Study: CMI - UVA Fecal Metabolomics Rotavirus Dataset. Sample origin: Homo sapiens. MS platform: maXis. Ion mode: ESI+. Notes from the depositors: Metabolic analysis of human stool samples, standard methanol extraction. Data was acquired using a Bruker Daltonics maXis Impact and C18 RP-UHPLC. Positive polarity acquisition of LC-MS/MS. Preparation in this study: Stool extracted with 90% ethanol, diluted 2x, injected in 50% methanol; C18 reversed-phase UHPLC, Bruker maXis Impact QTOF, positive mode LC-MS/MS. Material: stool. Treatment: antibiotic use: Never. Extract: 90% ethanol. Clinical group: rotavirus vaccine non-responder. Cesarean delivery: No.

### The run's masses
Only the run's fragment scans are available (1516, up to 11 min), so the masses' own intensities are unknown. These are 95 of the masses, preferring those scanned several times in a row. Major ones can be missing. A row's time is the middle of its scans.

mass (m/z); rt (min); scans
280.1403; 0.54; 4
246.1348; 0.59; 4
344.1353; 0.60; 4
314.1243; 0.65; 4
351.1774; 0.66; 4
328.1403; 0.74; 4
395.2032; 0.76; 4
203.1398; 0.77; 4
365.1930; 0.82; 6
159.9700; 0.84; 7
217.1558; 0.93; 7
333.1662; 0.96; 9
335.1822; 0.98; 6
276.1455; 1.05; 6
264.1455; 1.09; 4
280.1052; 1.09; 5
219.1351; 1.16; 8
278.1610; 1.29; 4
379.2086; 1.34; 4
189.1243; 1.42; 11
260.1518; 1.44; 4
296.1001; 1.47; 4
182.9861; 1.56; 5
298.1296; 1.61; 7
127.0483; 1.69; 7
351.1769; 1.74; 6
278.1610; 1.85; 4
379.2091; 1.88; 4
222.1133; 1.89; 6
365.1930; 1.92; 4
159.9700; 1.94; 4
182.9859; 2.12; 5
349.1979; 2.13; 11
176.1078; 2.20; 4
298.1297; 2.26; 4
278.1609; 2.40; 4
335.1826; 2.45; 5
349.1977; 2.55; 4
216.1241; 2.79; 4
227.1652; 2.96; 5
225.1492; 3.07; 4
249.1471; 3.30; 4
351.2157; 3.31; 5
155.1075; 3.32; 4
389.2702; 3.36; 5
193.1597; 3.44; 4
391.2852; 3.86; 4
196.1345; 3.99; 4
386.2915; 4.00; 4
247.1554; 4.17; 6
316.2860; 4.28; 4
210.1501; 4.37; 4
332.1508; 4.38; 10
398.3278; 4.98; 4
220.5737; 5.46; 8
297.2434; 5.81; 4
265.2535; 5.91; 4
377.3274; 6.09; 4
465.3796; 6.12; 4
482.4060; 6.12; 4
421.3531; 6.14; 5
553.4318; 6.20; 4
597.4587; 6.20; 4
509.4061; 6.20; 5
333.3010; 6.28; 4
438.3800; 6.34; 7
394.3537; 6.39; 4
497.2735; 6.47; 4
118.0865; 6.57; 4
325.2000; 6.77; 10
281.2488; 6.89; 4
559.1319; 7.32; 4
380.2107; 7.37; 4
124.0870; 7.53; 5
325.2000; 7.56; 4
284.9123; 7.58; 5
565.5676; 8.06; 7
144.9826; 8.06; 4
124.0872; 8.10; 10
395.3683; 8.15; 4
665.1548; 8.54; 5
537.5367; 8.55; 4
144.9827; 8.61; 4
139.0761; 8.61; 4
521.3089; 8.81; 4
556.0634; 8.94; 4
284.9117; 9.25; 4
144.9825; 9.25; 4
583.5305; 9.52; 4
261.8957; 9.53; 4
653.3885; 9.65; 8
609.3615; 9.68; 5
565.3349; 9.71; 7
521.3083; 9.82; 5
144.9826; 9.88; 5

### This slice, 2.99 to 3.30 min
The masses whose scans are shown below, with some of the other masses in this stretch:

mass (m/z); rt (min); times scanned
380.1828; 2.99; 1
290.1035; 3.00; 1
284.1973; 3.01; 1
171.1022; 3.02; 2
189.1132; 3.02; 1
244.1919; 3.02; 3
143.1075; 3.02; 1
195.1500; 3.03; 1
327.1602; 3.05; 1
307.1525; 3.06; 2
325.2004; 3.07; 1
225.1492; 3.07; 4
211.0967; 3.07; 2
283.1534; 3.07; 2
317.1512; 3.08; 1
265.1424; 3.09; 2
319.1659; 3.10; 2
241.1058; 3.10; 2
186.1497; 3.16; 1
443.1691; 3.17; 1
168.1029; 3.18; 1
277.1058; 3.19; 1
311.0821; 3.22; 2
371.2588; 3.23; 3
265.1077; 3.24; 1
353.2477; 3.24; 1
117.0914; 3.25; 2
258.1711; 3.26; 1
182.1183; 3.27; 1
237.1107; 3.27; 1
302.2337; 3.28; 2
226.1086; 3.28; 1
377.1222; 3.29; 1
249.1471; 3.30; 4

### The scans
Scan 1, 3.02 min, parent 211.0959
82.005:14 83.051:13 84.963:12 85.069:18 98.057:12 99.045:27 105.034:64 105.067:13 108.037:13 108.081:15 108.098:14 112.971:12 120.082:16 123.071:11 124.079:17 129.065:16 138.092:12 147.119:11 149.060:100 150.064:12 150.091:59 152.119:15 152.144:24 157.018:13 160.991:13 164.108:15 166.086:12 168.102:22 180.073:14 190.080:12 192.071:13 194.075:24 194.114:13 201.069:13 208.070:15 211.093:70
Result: Small ions: 120.082 C8H10N+, 108.081 C7H10N+, 99.045 C5H7O2+.

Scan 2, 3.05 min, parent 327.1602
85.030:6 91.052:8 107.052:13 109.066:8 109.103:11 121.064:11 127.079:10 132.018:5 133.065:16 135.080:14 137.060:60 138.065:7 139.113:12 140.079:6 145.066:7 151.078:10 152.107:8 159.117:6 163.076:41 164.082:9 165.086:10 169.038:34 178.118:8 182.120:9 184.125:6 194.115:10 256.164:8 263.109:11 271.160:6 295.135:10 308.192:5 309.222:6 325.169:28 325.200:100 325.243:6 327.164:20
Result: Ion formula C20H23O4+; adduct and structure open.

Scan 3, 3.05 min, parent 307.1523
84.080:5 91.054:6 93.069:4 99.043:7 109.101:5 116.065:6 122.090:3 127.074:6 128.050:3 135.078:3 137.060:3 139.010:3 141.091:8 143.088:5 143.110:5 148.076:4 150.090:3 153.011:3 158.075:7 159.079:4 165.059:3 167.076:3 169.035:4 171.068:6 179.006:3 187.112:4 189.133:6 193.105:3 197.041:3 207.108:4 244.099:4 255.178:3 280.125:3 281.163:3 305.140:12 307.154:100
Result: Small ions: 128.050 C9H6N+, 109.101 C8H13+, 91.054 C7H7+.

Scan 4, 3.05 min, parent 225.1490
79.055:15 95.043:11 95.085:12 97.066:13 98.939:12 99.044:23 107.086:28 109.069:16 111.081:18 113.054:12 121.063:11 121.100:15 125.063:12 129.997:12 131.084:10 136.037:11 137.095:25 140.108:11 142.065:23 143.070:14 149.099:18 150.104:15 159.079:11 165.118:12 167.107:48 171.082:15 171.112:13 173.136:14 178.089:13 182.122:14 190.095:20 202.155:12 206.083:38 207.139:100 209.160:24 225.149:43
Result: Ion formula C13H21O3+; adduct and structure open.

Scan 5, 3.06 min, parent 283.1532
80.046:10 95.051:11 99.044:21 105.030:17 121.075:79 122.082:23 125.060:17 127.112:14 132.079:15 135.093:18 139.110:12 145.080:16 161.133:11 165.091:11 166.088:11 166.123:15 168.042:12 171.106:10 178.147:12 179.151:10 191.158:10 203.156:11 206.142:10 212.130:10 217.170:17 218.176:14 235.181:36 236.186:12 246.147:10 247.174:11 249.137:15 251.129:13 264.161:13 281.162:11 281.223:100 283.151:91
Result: Small ions: 161.133 C12H17+, 122.082 C4H12NO3+.

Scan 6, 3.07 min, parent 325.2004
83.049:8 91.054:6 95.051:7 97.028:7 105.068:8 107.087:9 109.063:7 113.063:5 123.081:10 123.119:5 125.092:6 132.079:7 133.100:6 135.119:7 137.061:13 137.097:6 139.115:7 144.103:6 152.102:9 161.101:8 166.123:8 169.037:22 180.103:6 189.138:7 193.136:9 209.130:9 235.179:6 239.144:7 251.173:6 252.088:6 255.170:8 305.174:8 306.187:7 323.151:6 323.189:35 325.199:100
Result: Small ions: 137.097 C9H13O+, 123.081 C8H11O+, 107.087 C8H11+, 91.054 C7H7+.

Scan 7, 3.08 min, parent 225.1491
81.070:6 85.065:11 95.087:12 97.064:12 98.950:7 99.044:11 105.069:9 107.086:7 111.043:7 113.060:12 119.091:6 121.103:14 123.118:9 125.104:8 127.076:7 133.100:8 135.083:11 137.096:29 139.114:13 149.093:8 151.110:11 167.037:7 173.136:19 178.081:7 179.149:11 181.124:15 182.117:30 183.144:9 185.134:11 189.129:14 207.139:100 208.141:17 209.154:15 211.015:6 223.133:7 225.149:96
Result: Ion formula C13H21O3+; adduct and structure open. (p = 0.98).
Peak assignments: 81.070 = C6H9+; 85.065 = C5H9O+; 95.087 = C7H11+; 99.044 = C5H7O2+; 107.086 = C8H11+; 113.060 = C6H9O2+; 123.118 = C9H15+; 127.076 = C7H11O2+; 137.096 = C9H13O+; 189.129 = C13H17O+; 207.139 = C13H19O2+; 225.149 = precursor

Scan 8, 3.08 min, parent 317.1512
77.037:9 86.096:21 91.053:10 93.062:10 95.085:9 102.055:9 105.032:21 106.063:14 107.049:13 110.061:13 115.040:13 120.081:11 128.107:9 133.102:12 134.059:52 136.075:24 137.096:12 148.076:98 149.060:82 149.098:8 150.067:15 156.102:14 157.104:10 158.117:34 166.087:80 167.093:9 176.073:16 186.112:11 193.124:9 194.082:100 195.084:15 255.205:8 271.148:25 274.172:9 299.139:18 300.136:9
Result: Likely formula C17H20N2O4 ([M+H]+, ion C17H21N2O4+). (p = 0.79).
Peak assignments: 95.085 = C7H11+; 102.055 = C4H8NO2+; 107.049 = C7H7O+; 110.061 = C6H8NO+; 115.040 = C5H7O3+; 120.081 = C8H10N+; 133.102 = C10H13+; 136.075 = C8H10NO+; 137.096 = C9H13O+; 148.076 = C9H10NO+; 149.060 = C9H9O2+; 156.102 = C8H14NO2+; 166.087 = C9H12NO2+; 194.082 = C10H12NO3+; 299.139 = C17H19N2O3+

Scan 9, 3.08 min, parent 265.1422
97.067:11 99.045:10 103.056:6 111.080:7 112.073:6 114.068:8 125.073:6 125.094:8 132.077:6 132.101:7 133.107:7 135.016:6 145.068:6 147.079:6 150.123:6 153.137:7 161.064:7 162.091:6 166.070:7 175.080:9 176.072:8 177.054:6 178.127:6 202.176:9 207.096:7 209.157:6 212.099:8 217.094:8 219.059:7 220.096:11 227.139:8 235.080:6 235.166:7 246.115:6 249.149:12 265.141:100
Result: Ion formula probably C13H22NaO4+. Another ion of the same compound would help confirm this.

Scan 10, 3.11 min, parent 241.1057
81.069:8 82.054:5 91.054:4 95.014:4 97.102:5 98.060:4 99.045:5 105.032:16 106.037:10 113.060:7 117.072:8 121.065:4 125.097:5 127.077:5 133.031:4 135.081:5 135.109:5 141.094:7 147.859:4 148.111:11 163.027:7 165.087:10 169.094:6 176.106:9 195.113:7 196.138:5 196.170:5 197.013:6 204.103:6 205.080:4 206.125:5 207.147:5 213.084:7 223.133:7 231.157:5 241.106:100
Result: Small ions: 125.097 C8H13O+, 113.060 C6H9O2+, 99.045 C5H7O2+, 97.102 C7H13+, 91.054 C7H7+.

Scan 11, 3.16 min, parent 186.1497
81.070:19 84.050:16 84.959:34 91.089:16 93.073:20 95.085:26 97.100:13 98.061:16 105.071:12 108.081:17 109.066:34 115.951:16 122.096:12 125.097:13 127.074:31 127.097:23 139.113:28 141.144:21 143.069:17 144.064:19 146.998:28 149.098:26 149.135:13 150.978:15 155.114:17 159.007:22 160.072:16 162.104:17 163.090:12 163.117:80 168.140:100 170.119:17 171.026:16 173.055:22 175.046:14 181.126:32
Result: Mass differences fit H2O to 168.140, C3H9NO2 to 95.085. Small ions: 170.119 C9H16NO2+, 168.140 C10H18NO+, 139.113 C9H15O+, 98.061 C5H8NO+, 95.085 C7H11+, 81.070 C6H9+.

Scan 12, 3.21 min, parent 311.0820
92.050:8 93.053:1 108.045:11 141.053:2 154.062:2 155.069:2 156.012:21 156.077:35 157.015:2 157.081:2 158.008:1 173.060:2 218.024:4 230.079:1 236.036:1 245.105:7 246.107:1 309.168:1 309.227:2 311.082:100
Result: [M+H]+ of C12H14N4O4S, probably Sulfadimethoxine, COc1cc(NS(=O)(=O)c2ccc(N)cc2)nc(OC)n1. (p = 0.79).
Possible structures for C12H14N4O4S [M+H]+ (probability): Sulfadimethoxine, COc1cc(NS(=O)(=O)c2ccc(N)cc2)nc(OC)n1 79%; sulphamoprine, COc1cc(OC)nc(NS(=O)(=O)c2ccc(N)cc2)n1 9%; Sulfadoxine, COc1ncnc(NS(=O)(=O)c2ccc(N)cc2)c1OC 5%; other 7%
Peak assignments: 92.050 = C6H6N+; 108.045 = C6H6NO+; 154.062 = C6H8N3O2+; 156.012 = C6H6NO2S+; 156.077 = C6H10N3O2+; 218.024 = C6H8N3O4S+; 245.105 = C12H13N4O2+; 311.082 = precursor

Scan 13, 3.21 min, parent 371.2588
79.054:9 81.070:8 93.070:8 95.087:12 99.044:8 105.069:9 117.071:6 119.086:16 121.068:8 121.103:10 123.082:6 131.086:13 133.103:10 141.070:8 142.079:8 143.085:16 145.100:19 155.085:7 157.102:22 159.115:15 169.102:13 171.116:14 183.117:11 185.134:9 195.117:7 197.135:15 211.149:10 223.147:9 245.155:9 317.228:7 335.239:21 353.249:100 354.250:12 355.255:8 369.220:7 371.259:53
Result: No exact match. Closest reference: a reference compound, CC(CCC(=O)O)C1CCC2C3C(O)C(C)C4CC(O)CCC4(C)C3CC(O)C12C ([M+H-2H2O]+ 387.2894), shifted by -16.0313 (-CH4). That gives C24H35O3+. The link is tentative.
Peak assignments: 79.054 = C6H7+; 93.070 = C7H9+; 117.071 = C9H9+; 119.086 = C9H11+; 131.086 = C10H11+; 141.070 = C11H9+; 143.085 = C11H11+; 157.102 = C12H13+; 169.102 = C13H13+; 183.117 = C14H15+; 185.134 = C14H17+; 195.117 = C15H15+; 211.149 = C16H19+; 245.155 = C16H21O2+; 317.228 = C24H29+; 335.239 = C24H31O+; 353.249 = C24H33O2+; 371.259 = precursor

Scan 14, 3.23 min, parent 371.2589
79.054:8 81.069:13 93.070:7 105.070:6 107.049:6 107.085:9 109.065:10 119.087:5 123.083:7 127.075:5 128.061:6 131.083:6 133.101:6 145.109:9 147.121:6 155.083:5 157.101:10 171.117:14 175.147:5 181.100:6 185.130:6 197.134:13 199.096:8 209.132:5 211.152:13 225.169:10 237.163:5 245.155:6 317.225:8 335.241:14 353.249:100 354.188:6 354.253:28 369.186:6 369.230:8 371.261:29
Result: Ion formula C24H35O3+; adduct and structure open. (p = 1.00).
Peak assignments: 79.054 = C6H7+; 81.069 = C6H9+; 93.070 = C7H9+; 105.070 = C8H9+; 109.065 = C7H9O+; 133.101 = C10H13+; 157.101 = C12H13+; 171.117 = C13H15+; 197.134 = C15H17+; 245.155 = C16H21O2+; 353.249 = C24H33O2+; 371.261 = precursor

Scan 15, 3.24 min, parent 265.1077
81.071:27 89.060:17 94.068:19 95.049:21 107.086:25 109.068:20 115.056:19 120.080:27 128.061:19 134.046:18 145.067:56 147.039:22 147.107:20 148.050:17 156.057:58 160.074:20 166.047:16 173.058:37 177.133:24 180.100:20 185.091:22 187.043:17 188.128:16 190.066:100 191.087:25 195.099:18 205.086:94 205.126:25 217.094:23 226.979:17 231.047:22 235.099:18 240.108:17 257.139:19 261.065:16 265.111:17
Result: Mass differences fit C2H4O2 to 205.086. Small ions: 107.086 C8H11+, 89.060 C4H9O2+, 81.071 C6H9+.

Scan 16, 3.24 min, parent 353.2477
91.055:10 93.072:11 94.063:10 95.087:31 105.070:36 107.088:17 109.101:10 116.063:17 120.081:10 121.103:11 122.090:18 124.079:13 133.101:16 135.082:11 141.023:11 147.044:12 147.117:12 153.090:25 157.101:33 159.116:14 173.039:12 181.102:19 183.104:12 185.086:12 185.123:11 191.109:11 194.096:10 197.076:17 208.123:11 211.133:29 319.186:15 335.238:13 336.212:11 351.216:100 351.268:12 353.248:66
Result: Ion formula C24H33O2+; adduct and structure open. A better scan would help confirm this.

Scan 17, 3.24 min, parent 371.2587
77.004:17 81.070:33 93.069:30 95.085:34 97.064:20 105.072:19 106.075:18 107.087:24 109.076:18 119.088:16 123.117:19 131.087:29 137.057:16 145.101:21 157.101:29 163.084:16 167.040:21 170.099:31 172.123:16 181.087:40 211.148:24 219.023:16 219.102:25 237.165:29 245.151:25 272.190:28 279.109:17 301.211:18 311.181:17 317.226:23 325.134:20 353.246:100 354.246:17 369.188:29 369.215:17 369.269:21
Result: Ion formula probably C24H35O3+.

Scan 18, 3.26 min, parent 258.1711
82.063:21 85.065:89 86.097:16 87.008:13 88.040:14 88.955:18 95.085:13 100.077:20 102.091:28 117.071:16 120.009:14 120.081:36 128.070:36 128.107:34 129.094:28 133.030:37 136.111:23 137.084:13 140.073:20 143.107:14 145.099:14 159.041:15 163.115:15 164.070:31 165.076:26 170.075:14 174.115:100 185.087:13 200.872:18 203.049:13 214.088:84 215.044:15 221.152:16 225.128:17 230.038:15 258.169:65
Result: Small ions: 100.077 C5H10NO+, 88.040 C3H6NO2+, 87.008 C3H3O3+, 86.097 C5H12N+.

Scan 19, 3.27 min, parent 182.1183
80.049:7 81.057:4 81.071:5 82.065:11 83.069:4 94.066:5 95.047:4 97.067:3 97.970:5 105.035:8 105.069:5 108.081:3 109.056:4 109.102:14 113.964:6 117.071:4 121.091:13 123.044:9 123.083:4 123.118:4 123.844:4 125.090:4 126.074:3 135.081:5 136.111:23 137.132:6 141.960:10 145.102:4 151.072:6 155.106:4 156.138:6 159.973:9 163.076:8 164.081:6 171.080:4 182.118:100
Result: Likely formula C10H15NO2 ([M+H]+, ion C10H16NO2+).

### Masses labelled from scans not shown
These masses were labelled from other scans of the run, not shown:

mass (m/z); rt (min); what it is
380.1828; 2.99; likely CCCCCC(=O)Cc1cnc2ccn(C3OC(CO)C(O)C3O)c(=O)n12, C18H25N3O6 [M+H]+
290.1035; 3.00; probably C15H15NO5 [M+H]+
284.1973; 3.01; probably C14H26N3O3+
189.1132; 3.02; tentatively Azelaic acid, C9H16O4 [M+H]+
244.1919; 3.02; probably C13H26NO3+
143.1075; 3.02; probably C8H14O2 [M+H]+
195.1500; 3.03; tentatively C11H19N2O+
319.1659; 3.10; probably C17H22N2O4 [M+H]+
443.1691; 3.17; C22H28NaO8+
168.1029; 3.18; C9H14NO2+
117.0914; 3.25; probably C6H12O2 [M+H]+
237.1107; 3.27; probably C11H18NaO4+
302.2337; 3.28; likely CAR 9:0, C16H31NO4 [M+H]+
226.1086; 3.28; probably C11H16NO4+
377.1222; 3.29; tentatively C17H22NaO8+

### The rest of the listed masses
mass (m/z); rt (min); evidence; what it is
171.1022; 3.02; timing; probably [M+H-H2O]+ of the molecule that gives 189.1132 (tentatively Azelaic acid)
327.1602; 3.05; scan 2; probably C20H23O4+
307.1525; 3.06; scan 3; not assigned
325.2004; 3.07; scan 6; not assigned
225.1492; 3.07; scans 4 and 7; probably C13H21O3+
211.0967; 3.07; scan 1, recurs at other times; not assigned (perhaps background, or a peak's tail)
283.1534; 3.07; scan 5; not assigned
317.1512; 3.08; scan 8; probably C17H20N2O4 [M+H]+
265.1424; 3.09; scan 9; tentatively C13H22NaO4+
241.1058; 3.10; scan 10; not assigned
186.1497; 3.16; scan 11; not assigned
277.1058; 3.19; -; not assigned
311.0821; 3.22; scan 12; likely Sulfadimethoxine, C12H14N4O4S [M+H]+, often an added standard
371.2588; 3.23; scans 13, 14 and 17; C24H35O3+
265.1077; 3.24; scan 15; not assigned
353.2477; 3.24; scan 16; probably C24H33O2+
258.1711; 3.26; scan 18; not assigned
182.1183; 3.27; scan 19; probably C10H15NO2 [M+H]+
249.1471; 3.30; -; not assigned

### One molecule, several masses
- At 3.02 min, 2 masses probably come from one molecule, tentatively Azelaic acid (C9H16O4): 189.1132 [M+H]+ and 171.1022 [M+H-H2O]+.